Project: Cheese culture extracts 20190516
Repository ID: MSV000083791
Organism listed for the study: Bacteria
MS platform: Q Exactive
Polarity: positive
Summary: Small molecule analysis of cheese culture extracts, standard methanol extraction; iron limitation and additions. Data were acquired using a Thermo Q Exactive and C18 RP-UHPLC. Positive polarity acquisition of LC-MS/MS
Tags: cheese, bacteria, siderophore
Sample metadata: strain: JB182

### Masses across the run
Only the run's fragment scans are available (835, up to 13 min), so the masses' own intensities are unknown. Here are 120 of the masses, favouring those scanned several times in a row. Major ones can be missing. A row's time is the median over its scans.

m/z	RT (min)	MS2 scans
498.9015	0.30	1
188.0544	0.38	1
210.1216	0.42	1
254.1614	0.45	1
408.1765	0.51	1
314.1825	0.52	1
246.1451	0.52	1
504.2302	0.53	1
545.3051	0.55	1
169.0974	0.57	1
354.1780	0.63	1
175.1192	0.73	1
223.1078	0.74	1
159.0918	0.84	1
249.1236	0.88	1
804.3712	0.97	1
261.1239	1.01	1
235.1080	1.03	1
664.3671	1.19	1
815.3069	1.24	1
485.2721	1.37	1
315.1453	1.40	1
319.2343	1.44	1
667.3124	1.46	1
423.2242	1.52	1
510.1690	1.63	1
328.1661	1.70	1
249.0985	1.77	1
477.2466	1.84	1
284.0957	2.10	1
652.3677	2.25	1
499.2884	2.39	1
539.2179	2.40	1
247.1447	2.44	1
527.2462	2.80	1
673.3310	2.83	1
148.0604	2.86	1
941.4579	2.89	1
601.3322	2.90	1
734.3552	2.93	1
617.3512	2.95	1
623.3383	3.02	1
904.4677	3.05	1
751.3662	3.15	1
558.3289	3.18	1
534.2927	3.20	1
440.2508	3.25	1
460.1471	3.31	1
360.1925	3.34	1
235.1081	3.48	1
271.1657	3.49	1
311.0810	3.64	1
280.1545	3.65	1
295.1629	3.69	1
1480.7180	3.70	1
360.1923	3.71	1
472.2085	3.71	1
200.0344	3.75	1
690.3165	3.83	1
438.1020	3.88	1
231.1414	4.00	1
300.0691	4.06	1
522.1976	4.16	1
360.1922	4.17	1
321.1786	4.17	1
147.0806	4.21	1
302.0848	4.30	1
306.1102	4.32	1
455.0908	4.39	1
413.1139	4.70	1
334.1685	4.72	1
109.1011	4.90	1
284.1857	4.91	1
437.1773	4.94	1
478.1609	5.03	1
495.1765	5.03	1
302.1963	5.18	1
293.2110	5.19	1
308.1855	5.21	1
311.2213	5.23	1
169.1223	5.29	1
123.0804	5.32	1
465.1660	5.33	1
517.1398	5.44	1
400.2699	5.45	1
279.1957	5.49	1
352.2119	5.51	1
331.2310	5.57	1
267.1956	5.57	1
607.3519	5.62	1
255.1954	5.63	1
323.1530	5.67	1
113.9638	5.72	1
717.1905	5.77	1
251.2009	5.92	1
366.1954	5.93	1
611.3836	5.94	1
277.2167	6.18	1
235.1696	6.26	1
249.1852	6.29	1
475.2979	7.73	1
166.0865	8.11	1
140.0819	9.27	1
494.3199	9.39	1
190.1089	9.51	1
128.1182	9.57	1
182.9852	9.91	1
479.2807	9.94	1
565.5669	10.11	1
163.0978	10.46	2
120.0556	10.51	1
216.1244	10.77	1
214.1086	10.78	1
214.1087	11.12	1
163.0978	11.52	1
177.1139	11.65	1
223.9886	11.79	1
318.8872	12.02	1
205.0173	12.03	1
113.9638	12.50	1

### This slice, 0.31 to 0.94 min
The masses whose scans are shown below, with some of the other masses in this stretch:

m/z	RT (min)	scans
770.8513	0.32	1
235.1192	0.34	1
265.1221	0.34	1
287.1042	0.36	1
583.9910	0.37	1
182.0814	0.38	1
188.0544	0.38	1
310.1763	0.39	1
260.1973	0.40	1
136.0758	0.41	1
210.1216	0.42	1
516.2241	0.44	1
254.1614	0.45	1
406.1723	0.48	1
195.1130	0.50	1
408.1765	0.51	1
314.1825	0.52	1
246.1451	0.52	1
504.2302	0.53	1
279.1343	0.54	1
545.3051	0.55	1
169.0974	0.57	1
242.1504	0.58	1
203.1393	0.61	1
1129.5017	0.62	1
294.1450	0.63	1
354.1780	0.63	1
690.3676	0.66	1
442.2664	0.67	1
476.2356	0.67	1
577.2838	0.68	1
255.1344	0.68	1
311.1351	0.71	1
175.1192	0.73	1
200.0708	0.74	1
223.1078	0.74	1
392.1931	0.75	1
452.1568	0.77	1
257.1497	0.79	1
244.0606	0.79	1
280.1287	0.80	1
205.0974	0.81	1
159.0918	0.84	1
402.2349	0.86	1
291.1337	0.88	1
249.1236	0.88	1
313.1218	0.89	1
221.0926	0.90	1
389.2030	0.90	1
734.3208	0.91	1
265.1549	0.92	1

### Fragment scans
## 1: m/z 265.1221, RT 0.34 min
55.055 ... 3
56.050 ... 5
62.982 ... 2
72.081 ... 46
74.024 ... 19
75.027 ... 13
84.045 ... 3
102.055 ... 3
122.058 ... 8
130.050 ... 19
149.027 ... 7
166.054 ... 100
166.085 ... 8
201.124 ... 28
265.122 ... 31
Tentatively CC(C)C(N)C(=O)NC(CC[S+](C)[O-])C(=O)O or a related isomer (C10H20N2O4S, [M+H]+). Likely class: Carboxylic acids and derivatives.
Assigned peaks:
56.050 C3H6N+
72.081 C4H10N+
74.024 C2H4NO2+
75.027 C3H7S+
130.050 C5H8NO3+
149.027 C5H9O3S+
166.054 C5H12NO3S+ loss of C5H9NO
201.124 C9H17N2O3+ loss of CH4OS
265.122 C10H21N2O4S+ (precursor)

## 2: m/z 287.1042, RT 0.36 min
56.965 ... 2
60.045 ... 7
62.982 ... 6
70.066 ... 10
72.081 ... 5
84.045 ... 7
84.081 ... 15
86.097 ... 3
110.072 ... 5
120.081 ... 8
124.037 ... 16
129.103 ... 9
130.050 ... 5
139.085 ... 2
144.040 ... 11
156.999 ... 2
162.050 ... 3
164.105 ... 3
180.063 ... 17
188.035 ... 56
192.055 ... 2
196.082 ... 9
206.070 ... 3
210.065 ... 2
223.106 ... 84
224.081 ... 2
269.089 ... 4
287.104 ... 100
Elutes with scan 1, and the two masses fit one molecule, C10H20N2O4S, as [M+H]+ there and [M+Na]+ here. Tentatively CC(C)C(N)C(=O)NC(CC[S+](C)[O-])C(=O)O or a related isomer (C10H20N2O4S, [M+Na]+). Likely class: Carboxylic acids and derivatives. This ion alone may not settle the call.
Assigned peaks:
60.045 C2H6NO+
70.066 C4H8N+
72.081 C4H10N+
84.045 C4H6NO+
84.081 C5H10N+
120.081 C8H10N+
124.037 C4H7NNaO2+
129.103 C6H13N2O+
130.050 C5H8NO3+
180.063 C7H11NNaO3+
188.035 C5H11NNaO3S+ loss of C5H9NO
223.106 C9H16N2NaO3+ loss of CH4OS
287.104 C10H20N2NaO4S+ (precursor)

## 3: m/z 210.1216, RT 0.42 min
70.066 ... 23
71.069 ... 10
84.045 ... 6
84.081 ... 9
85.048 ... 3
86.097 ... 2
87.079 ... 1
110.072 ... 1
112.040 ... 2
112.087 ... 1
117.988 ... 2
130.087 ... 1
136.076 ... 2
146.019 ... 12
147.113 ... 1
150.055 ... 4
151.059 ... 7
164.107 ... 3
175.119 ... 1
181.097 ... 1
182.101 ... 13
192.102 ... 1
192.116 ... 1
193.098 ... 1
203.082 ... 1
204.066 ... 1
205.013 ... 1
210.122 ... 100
Low-mass fragments fit 86.097 C5H12N+, 84.081 C5H10N+, 84.045 C4H6NO+, 70.066 C4H8N+. Often a marker: 84.081 (lysine or pipecolate immonium), 84.045 (glutamate or glutamine fragment), 70.066 (proline immonium); isomers are possible.

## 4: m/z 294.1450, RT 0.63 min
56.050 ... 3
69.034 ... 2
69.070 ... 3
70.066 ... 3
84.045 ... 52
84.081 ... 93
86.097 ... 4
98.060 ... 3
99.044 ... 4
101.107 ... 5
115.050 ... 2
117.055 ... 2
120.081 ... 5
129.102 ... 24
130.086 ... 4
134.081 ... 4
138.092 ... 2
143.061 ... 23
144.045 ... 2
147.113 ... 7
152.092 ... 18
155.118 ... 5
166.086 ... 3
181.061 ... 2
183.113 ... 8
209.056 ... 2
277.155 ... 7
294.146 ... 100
Ion formula probably C14H20N3O4+. This ion alone may not settle the call.
Assigned peaks:
84.045 C4H6NO+
84.081 C5H10N+
99.044 C5H7O2+
101.107 C5H13N2+
120.081 C8H10N+
129.102 C6H13N2O+
134.081 C5H12NO3+
143.061 C9H7N2+
147.113 C6H15N2O2+
152.092 C5H14NO4+
155.118 C8H15N2O+
183.113 C9H15N2O2+
294.146 C14H20N3O4+ (precursor)

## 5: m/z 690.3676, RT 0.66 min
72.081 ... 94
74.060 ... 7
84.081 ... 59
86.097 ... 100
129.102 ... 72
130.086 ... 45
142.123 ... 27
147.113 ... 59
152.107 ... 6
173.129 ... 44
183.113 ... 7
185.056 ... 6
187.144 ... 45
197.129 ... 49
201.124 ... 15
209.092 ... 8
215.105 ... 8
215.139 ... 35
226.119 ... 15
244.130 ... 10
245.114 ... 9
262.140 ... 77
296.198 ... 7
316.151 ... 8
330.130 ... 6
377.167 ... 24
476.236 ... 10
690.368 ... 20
Ion C29H52N7O12+, likely [M+H]+ of C29H51N7O12; structure open.
Assigned peaks:
72.081 C4H10N+
74.060 C3H8NO+
84.081 C5H10N+
86.097 C5H12N+
129.102 C6H13N2O+
130.086 C6H12NO2+
142.123 C8H16NO+
147.113 C6H15N2O2+
152.107 C9H14NO+
173.129 C8H17N2O2+
183.113 C9H15N2O2+
185.056 C7H9N2O4+
187.144 C9H19N2O2+
197.129 C10H17N2O2+
201.124 C9H17N2O3+
209.092 C10H13N2O3+
215.139 C10H19N2O3+
226.119 C10H16N3O3+
244.130 C10H18N3O4+
245.114 C10H17N2O5+
262.140 C10H20N3O5+
296.198 C15H26N3O3+
316.151 C13H22N3O6+
330.130 C13H20N3O7+
476.236 C19H34N5O9+
690.368 C29H52N7O12+ (precursor)

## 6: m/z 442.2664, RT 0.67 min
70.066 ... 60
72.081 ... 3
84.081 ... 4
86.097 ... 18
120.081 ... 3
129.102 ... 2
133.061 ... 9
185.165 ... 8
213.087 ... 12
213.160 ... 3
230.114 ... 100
Ion C20H36N5O6+, likely [M+H]+ of C20H35N5O6; structure open.
Assigned peaks:
70.066 C4H8N+
86.097 C5H12N+
133.061 C4H9N2O3+
185.165 C10H21N2O+
213.087 C9H13N2O4+
230.114 C9H16N3O4+
Chance of each structure for C20H35N5O6 [M+H]+:
7% CC(C)CC(N)C(=O)NC(C(=O)N1CCCC1C(=O)NC(CC(N)=O)C(=O)O)C(C)C (in silico)
4% CCC(C)C(N)C(=O)NC(C(=O)N1CCCC1C(=O)NC(CC(N)=O)C(=O)O)C(C)C (in silico)
89% something else

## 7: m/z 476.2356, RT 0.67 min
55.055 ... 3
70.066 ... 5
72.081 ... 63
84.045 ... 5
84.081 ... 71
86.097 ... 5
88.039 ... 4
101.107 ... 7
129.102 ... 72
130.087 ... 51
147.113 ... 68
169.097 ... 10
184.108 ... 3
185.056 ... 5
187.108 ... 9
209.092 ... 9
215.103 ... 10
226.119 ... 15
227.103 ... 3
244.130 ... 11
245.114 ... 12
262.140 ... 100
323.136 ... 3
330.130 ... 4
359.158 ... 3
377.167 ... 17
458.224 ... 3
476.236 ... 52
Ion C19H34N5O9+, likely [M+H]+ of C19H33N5O9; structure open. Likely class: Polypeptides.
Assigned peaks:
70.066 C4H8N+
72.081 C4H10N+
84.045 C4H6NO+
84.081 C5H10N+
86.097 C5H12N+
88.039 C3H6NO2+
101.107 C5H13N2+
129.102 C6H13N2O+
130.087 C6H12NO2+
147.113 C6H15N2O2+
169.097 C8H13N2O2+
185.056 C7H9N2O4+
187.108 C8H15N2O3+
209.092 C10H13N2O3+
215.103 C9H15N2O4+
226.119 C10H16N3O3+
244.130 C10H18N3O4+
245.114 C10H17N2O5+
262.140 C10H20N3O5+
377.167 C14H25N4O8+ loss of C5H9NO
476.236 C19H34N5O9+ (precursor)
Chance of each structure for C19H33N5O9 [M+H]+:
19% CC(C)C(N)C(=O)NC(CC(=O)O)C(=O)NC(CC(=O)O)C(=O)NC(CCCCN)C(=O)O (in silico)
81% something else

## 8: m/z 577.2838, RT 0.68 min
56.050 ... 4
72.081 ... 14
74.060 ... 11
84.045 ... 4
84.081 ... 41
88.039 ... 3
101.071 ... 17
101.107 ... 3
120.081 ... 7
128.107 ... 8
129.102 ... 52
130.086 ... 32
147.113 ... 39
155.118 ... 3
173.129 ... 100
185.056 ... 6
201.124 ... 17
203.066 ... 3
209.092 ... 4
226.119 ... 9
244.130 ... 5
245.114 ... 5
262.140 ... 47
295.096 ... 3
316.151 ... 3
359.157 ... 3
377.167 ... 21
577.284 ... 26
Ion C23H41N6O11+, likely [M+H]+ of C23H40N6O11; structure open. Likely class: Carboxylic acids and derivatives.
Assigned peaks:
56.050 C3H6N+
72.081 C4H10N+
74.060 C3H8NO+
84.081 C5H10N+
101.071 C4H9N2O+
120.081 C8H10N+
128.107 C7H14NO+
129.102 C6H13N2O+
130.086 C6H12NO2+
147.113 C6H15N2O2+
173.129 C8H17N2O2+
185.056 C7H9N2O4+
201.124 C9H17N2O3+
209.092 C10H13N2O3+
226.119 C10H16N3O3+
244.130 C10H18N3O4+
245.114 C10H17N2O5+
262.140 C10H20N3O5+
377.167 C14H25N4O8+
577.284 C23H41N6O11+ (precursor)
Chance of each structure for C23H40N6O11 [M+H]+:
13% CC(C)C(NC(=O)C(N)C(C)O)C(=O)NC(CC(=O)O)C(=O)NC(CC(=O)O)C(=O)NC(CCCCN)C(=O)O (in silico)
87% something else

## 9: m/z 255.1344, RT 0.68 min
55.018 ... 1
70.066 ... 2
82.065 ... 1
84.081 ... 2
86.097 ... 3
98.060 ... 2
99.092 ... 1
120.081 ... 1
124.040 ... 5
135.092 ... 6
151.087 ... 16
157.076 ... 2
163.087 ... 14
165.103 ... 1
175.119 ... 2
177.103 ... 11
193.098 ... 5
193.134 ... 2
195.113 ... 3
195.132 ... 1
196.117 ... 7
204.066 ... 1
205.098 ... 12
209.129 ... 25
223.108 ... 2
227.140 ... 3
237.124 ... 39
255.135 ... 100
Ion C12H19N2O4+, likely [M+H]+ of C12H18N2O4; structure open.
Assigned peaks:
70.066 C4H8N+
84.081 C5H10N+
86.097 C5H12N+
98.060 C5H8NO+
124.040 C6H6NO2+
135.092 C8H11N2+
151.087 C8H11N2O+
163.087 C9H11N2O+ loss of C3H8O3
177.103 C10H13N2O+ loss of C2H6O3
193.098 C10H13N2O2+ loss of C2H6O2
193.134 C11H17N2O+ loss of CH2O3
195.113 C10H15N2O2+ loss of C2H4O2
205.098 C11H13N2O2+
209.129 C11H17N2O2+ loss of CH2O2
223.108 C11H15N2O3+ loss of CH4O
227.140 C11H19N2O3+ loss of CO
237.124 C12H17N2O3+ loss of H2O
255.135 C12H19N2O4+ (precursor)

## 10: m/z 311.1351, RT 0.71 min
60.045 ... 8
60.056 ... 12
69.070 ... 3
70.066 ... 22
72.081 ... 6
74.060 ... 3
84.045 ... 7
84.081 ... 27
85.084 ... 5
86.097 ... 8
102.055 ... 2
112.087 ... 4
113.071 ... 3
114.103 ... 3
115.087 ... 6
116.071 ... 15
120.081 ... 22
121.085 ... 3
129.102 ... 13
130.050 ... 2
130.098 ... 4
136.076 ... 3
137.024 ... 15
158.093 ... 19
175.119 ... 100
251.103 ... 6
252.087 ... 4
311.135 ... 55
Ion C13H19N4O5+, likely [M+H]+ of C13H18N4O5; structure open. Likely class: Carboxylic acids and derivatives.
Assigned peaks:
60.045 C2H6NO+
70.066 C4H8N+
72.081 C4H10N+
84.045 C4H6NO+
84.081 C5H10N+
86.097 C5H12N+
112.087 C5H10N3+
115.087 C5H11N2O+
116.071 C5H10NO2+
120.081 C8H10N+
129.102 C6H13N2O+
130.098 C5H12N3O+
137.024 C7H5O3+
158.093 C6H12N3O2+
175.119 C6H15N4O2+
251.103 C12H15N2O4+ loss of CH4N2O
311.135 C13H19N4O5+ (precursor)
Chance of each structure for C13H18N4O5 [M+H]+:
5% N=C(N)NCCCC(NC(=O)c1ccc(O)cc1O)C(=O)O (in silico)
5% N=C(N)NCCCC(NC(=O)c1cc(O)ccc1O)C(=O)O (in silico)
3% N=C(N)NCCCC(NC(=O)c1cccc(O)c1O)C(=O)O (in silico)
87% something else

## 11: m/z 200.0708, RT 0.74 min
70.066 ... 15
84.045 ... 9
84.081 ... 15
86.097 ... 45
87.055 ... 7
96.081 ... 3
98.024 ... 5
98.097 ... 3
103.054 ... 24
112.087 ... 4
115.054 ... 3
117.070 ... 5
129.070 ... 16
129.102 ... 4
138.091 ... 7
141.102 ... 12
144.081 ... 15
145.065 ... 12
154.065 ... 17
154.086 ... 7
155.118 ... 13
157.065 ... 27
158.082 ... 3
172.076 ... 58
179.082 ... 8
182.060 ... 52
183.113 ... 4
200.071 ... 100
The ion is C12H10NO2+.
Assigned peaks:
84.045 C4H6NO+
98.024 C4H4NO2+
103.054 C8H7+ loss of C4H3NO2
115.054 C9H7+ loss of C3H3NO2
117.070 C9H9+ loss of C3HNO2
129.070 C10H9+ loss of C2HNO2
144.081 C10H10N+ loss of C2O2
145.065 C10H9O+ loss of C2HNO
154.065 C11H8N+ loss of CH2O2
157.065 C11H9O+ loss of HNCO
172.076 C11H10NO+ loss of CO
182.060 C12H8NO+ loss of H2O
200.071 C12H10NO2+ (precursor)
Chance of each structure:
39% 1-(2-phenylethenyl)pyrrole-2,5-dione, O=C1C=CC(=O)N1C=Cc1ccccc1 as [M+H]+
14% 1-(2-hydroxy-2-phenylethyl)pyrrole-2,5-dione, O=C1C=CC(=O)N1CC(O)c1ccccc1 as [M+H-H2O]+
5% 1-(7-bicyclo[4.2.0]octa-1,3,5-trienyl)pyrrole-2,5-dione, O=C1C=CC(=O)N1C1Cc2ccccc21 as [M+H]+
42% something else

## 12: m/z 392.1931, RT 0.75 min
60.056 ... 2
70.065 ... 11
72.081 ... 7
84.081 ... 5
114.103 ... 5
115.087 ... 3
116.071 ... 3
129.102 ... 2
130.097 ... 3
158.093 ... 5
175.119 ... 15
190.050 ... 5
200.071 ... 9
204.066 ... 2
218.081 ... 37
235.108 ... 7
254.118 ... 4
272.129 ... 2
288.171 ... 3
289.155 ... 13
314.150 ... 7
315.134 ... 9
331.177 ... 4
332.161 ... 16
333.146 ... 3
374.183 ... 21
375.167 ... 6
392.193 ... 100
The ion is C18H26N5O5+. Likely class: Carboxylic acids and derivatives.
Assigned peaks:
70.065 C4H8N+
72.081 C4H10N+
84.081 C5H10N+
114.103 C5H12N3+
115.087 C5H11N2O+
116.071 C5H10NO2+
129.102 C6H13N2O+
130.097 C5H12N3O+
158.093 C6H12N3O2+
175.119 C6H15N4O2+
190.050 C10H8NO3+
200.071 C12H10NO2+
204.066 C11H10NO3+
218.081 C12H12NO3+
235.108 C12H15N2O3+
254.118 C16H16NO2+
272.129 C16H18NO3+
288.171 C16H22N3O2+
289.155 C16H21N2O3+
314.150 C17H20N3O3+ loss of CH6N2O2
315.134 C17H19N2O4+ loss of CH7N3O
331.177 C17H23N4O3+ loss of CH3NO2
332.161 C17H22N3O4+ loss of CH4N2O
333.146 C17H21N2O5+ loss of CH5N3
374.183 C18H24N5O4+ loss of H2O
375.167 C18H23N4O5+ loss of NH3
392.193 C18H26N5O5+ (precursor)

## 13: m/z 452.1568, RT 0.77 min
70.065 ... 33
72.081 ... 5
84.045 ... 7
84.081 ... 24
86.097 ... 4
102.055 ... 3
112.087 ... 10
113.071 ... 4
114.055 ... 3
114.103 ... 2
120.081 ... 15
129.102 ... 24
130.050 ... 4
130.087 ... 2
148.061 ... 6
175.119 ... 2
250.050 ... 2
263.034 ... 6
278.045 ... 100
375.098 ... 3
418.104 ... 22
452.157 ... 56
Low-mass fragments fit 148.061 C5H10NO4+, 129.102 C6H13N2O+, 120.081 C8H10N+, 112.087 C5H10N3+, 84.081 C5H10N+, 84.045 C4H6NO+, 72.081 C4H10N+, 70.065 C4H8N+. Often a marker: 120.081 (phenylalanine immonium), 84.081 (lysine or pipecolate immonium), 70.065 (proline immonium); isomers are possible. Ranked ion formulas (unconfirmed): C22H22N5O6+, score 0.49.

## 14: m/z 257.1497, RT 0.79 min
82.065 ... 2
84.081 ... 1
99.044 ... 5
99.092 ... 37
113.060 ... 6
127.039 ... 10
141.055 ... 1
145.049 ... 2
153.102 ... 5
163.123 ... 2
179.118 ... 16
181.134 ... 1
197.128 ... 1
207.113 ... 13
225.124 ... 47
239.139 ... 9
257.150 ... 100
The ion is C12H21N2O4+.
Assigned peaks:
99.044 C5H7O2+
99.092 C5H11N2+
113.060 C6H9O2+
127.039 C6H7O3+
153.102 C8H13N2O+
179.118 C10H15N2O+ loss of C2H6O3
207.113 C11H15N2O2+
225.124 C11H17N2O3+ loss of CH4O
239.139 C12H19N2O3+ loss of H2O
257.150 C12H21N2O4+ (precursor)

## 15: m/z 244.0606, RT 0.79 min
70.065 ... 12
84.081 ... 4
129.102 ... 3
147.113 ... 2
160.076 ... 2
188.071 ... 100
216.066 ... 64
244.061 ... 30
Ion formula probably C13H10NO4+.
Assigned peaks:
188.071 C11H10NO2+ loss of C2O2
216.066 C12H10NO3+ loss of CO
244.061 C13H10NO4+ (precursor)

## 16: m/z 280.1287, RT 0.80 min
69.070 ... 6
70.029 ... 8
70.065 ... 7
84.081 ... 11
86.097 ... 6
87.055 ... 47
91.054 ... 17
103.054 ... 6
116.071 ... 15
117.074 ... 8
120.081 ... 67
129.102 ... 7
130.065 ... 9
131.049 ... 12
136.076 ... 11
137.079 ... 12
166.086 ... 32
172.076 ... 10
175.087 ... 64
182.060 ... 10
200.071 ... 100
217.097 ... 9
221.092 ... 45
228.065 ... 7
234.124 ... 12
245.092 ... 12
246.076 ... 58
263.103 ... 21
Neutral formula C13H17N3O4 ([M+H]+); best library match asparaginyl-phenylalanine, SMILES NC(=O)CC(N)C(=O)NC(Cc1ccccc1)C(=O)O.
Assigned peaks:
70.029 C3H4NO+
70.065 C4H8N+
84.081 C5H10N+
86.097 C5H12N+
87.055 C3H7N2O+
91.054 C7H7+ benzyl/tropylium
103.054 C8H7+
120.081 C8H10N+ phenylalanine immonium
130.065 C9H8N+
131.049 C9H7O+
166.086 C9H12NO2+
172.076 C11H10NO+
175.087 C10H11N2O+
182.060 C12H8NO+
200.071 C12H10NO2+
217.097 C12H13N2O2+ loss of CH5NO2
221.092 C11H13N2O3+ loss of C2H5NO
234.124 C12H16N3O2+ loss of CH2O2
245.092 C13H13N2O3+ loss of H2O + NH3
263.103 C13H15N2O4+ loss of NH3

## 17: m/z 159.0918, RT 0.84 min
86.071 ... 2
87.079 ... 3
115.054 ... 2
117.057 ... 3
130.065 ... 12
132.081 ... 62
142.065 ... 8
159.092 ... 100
Ion C10H11N2+, likely [M+H]+ of C10H10N2; structure open.
Assigned peaks:
130.065 C9H8N+ loss of CH3N
132.081 C9H10N+ loss of HCN
142.065 C10H8N+ loss of NH3
159.092 C10H11N2+ (precursor)
Chance of each structure for C10H10N2 [M+H]+:
13% 1,2,3,4-tetrahydropyrrolo[2,3-b]indole, c1ccc2c3c([nH]c2c1)NCC3
87% something else

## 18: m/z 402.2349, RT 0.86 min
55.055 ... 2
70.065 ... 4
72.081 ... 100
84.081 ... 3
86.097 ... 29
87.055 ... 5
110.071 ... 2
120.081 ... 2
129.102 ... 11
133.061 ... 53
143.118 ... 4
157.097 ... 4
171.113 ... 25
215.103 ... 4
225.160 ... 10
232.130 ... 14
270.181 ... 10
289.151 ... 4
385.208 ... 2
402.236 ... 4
Ion C17H32N5O6+, likely [M+H]+ of C17H31N5O6; structure open. Likely class: Polypeptides.
Assigned peaks:
70.065 C4H8N+
72.081 C4H10N+
86.097 C5H12N+
87.055 C3H7N2O+
129.102 C6H13N2O+
133.061 C4H9N2O3+
157.097 C7H13N2O2+
171.113 C8H15N2O2+
215.103 C9H15N2O4+
225.160 C12H21N2O2+
232.130 C9H18N3O4+
270.181 C13H24N3O3+
289.151 C11H21N4O5+
402.236 C17H32N5O6+ (precursor)
Chance of each structure for C17H31N5O6 [M+H]+:
10% CCC(C)C(N)C(=O)NCC(=O)NC(C(=O)NC(CC(N)=O)C(=O)O)C(C)C (in silico)
6% CC(C)CC(N)C(=O)NCC(=O)NC(C(=O)NC(CC(N)=O)C(=O)O)C(C)C (in silico)
84% something else

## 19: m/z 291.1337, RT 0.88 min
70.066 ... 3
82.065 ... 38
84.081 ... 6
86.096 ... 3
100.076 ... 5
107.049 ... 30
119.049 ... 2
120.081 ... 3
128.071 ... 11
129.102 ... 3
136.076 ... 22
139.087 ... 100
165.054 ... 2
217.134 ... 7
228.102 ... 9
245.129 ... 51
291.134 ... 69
Ion formula probably C15H19N2O4+.
Assigned peaks:
82.065 C5H8N+
84.081 C5H10N+
100.076 C5H10NO+
107.049 C7H7O+
128.071 C6H10NO2+
136.076 C8H10NO+
139.087 C7H11N2O+
217.134 C13H17N2O+ loss of C2H2O3
228.102 C14H14NO2+ loss of CH5NO2
245.129 C14H17N2O2+ loss of CH2O2
291.134 C15H19N2O4+ (precursor)
Chance of each structure for C15H18N2O4 [M+H]+:
15% O=C(NC(Cc1ccc(O)cc1)C(=O)O)C1=NCCCC1 (in silico)
85% something else

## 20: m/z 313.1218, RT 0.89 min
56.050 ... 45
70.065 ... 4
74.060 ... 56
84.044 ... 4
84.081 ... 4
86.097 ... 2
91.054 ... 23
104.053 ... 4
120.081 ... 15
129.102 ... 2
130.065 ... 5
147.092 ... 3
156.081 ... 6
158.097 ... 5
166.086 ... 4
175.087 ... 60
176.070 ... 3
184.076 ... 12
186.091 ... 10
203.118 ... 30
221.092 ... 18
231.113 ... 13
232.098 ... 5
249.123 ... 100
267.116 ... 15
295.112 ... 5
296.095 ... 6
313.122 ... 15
Ion C14H21N2O4S+, likely [M+H]+ of C14H20N2O4S; structure open.
Assigned peaks:
56.050 C3H6N+
74.060 C3H8NO+
84.044 C4H6NO+
84.081 C5H10N+
91.054 C7H7+
120.081 C8H10N+
130.065 C9H8N+
156.081 C11H10N+
158.097 C11H12N+
175.087 C10H11N2O+
184.076 C12H10NO+
186.091 C12H12NO+
203.118 C12H15N2O+
221.092 C11H13N2O3+ loss of C3H8OS
231.113 C13H15N2O2+
232.098 C13H14NO3+
249.123 C13H17N2O3+ loss of CH4OS
267.116 C13H19N2O2S+ loss of CH2O2
295.112 C14H19N2O3S+ loss of H2O
296.095 C14H18NO4S+ loss of NH3
313.122 C14H21N2O4S+ (precursor)
Chance of each structure for C14H20N2O4S [M+H]+:
22% CS(=O)CCC(N)C(=O)NC(Cc1ccccc1)C(=O)O (in silico)
78% something else

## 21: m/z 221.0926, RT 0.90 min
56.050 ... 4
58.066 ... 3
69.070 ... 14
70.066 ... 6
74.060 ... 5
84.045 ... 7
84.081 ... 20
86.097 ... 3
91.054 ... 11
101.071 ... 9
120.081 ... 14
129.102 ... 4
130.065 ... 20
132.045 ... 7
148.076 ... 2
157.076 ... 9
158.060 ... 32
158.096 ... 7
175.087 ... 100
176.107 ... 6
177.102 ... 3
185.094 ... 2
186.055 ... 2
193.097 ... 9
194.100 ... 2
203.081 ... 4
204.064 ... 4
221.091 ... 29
The ion is C11H13N2O3+.
Assigned peaks:
56.050 C3H6N+
69.070 C5H9+
70.066 C4H8N+
74.060 C3H8NO+
84.045 C4H6NO+
84.081 C5H10N+
91.054 C7H7+
101.071 C4H9N2O+
120.081 C8H10N+
130.065 C9H8N+ loss of C2H5NO3
132.045 C8H6NO+ loss of C3H7NO2
157.076 C10H9N2+ loss of CH2O2 + H2O
158.060 C10H8NO+ loss of CH5NO2
175.087 C10H11N2O+ loss of CH2O2
193.097 C10H13N2O2+ loss of CO
203.081 C11H11N2O2+ loss of H2O
221.091 C11H13N2O3+ (precursor)

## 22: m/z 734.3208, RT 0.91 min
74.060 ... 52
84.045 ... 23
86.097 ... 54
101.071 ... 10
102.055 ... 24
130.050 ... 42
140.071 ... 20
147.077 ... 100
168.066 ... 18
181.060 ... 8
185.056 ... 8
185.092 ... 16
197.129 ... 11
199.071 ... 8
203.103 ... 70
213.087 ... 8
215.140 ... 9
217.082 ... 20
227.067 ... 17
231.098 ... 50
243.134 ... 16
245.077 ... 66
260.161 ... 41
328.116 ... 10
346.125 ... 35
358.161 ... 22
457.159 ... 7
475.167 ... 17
Ion C29H48N7O15+, likely [M+H]+ of C29H47N7O15; structure open. Likely class: Carboxylic acids and derivatives.
Assigned peaks:
74.060 C3H8NO+
84.045 C4H6NO+
86.097 C5H12N+
101.071 C4H9N2O+
102.055 C4H8NO2+
130.050 C5H8NO3+
140.071 C7H10NO2+
147.077 C5H11N2O3+
168.066 C8H10NO3+
181.060 C8H9N2O3+
185.092 C8H13N2O3+
197.129 C10H17N2O2+
199.071 C8H11N2O4+
203.103 C8H15N2O4+
213.087 C9H13N2O4+
215.140 C10H19N2O3+
217.082 C8H13N2O5+
227.067 C9H11N2O5+
231.098 C9H15N2O5+
243.134 C11H19N2O4+
245.077 C9H13N2O6+
260.161 C11H22N3O4+
328.116 C14H14N7O3+
346.125 C13H20N3O8+
358.161 C15H24N3O7+

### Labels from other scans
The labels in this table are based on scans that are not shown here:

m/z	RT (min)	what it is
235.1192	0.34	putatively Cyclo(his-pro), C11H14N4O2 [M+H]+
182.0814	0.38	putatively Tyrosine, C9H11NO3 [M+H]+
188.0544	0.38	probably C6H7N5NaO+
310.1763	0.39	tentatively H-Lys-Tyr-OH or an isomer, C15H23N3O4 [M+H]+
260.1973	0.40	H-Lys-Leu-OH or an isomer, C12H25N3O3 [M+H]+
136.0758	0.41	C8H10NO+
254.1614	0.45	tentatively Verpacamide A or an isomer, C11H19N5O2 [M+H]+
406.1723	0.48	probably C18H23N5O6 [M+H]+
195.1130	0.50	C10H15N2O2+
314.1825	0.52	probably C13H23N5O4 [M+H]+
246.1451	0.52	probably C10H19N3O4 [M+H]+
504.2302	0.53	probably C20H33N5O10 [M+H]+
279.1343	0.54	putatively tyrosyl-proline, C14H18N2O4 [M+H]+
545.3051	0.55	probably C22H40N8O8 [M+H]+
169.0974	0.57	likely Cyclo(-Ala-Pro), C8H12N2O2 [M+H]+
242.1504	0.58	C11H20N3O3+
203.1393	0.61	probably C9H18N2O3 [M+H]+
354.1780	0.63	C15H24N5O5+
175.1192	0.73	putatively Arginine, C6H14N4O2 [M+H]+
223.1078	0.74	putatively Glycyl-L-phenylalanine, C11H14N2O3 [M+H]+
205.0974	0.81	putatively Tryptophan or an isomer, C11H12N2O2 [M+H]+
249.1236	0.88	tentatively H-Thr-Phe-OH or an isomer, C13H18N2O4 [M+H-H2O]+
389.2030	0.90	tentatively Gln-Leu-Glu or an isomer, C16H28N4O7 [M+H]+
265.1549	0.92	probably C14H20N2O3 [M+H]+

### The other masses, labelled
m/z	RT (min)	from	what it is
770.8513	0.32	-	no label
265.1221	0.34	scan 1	tentatively CC(C)C(N)C(=O)NC(CC[S+](C)[O-])C(=O)O or an isomer, C10H20N2O4S [M+H]+
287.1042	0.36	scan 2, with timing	probably [M+Na]+ of the molecule that gives 265.1221 (tentatively CC(C)C(N)C(=O)NC(CC[S+](C)[O-])C(=O)O or an isomer)
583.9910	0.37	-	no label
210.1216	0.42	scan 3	no label
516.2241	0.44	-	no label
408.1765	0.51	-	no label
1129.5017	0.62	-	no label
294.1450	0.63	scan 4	tentatively C14H20N3O4+
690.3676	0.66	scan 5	probably C29H51N7O12 [M+H]+
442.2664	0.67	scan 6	probably C20H35N5O6 [M+H]+
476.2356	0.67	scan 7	probably C19H33N5O9 [M+H]+
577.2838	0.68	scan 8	probably C23H40N6O11 [M+H]+
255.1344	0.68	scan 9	probably C12H18N2O4 [M+H]+
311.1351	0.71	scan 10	probably C13H18N4O5 [M+H]+
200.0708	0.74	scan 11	C12H10NO2+
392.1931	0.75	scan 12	C18H26N5O5+
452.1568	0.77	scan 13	no label
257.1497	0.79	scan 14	C12H21N2O4+
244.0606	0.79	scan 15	tentatively C13H10NO4+
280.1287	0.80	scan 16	putatively asparaginyl-phenylalanine, C13H17N3O4 [M+H]+
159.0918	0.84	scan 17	probably C10H10N2 [M+H]+
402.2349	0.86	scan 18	probably C17H31N5O6 [M+H]+
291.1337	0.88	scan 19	tentatively C15H19N2O4+
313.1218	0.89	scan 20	probably C14H20N2O4S [M+H]+
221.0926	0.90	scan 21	C11H13N2O3+
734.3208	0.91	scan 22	probably C29H47N7O15 [M+H]+

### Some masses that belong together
- At 0.34 min, 2 masses probably come from one molecule, tentatively CC(C)C(N)C(=O)NC(CC[S+](C)[O-])C(=O)O or an isomer (C10H20N2O4S): 265.1221 [M+H]+ and 287.1042 [M+Na]+.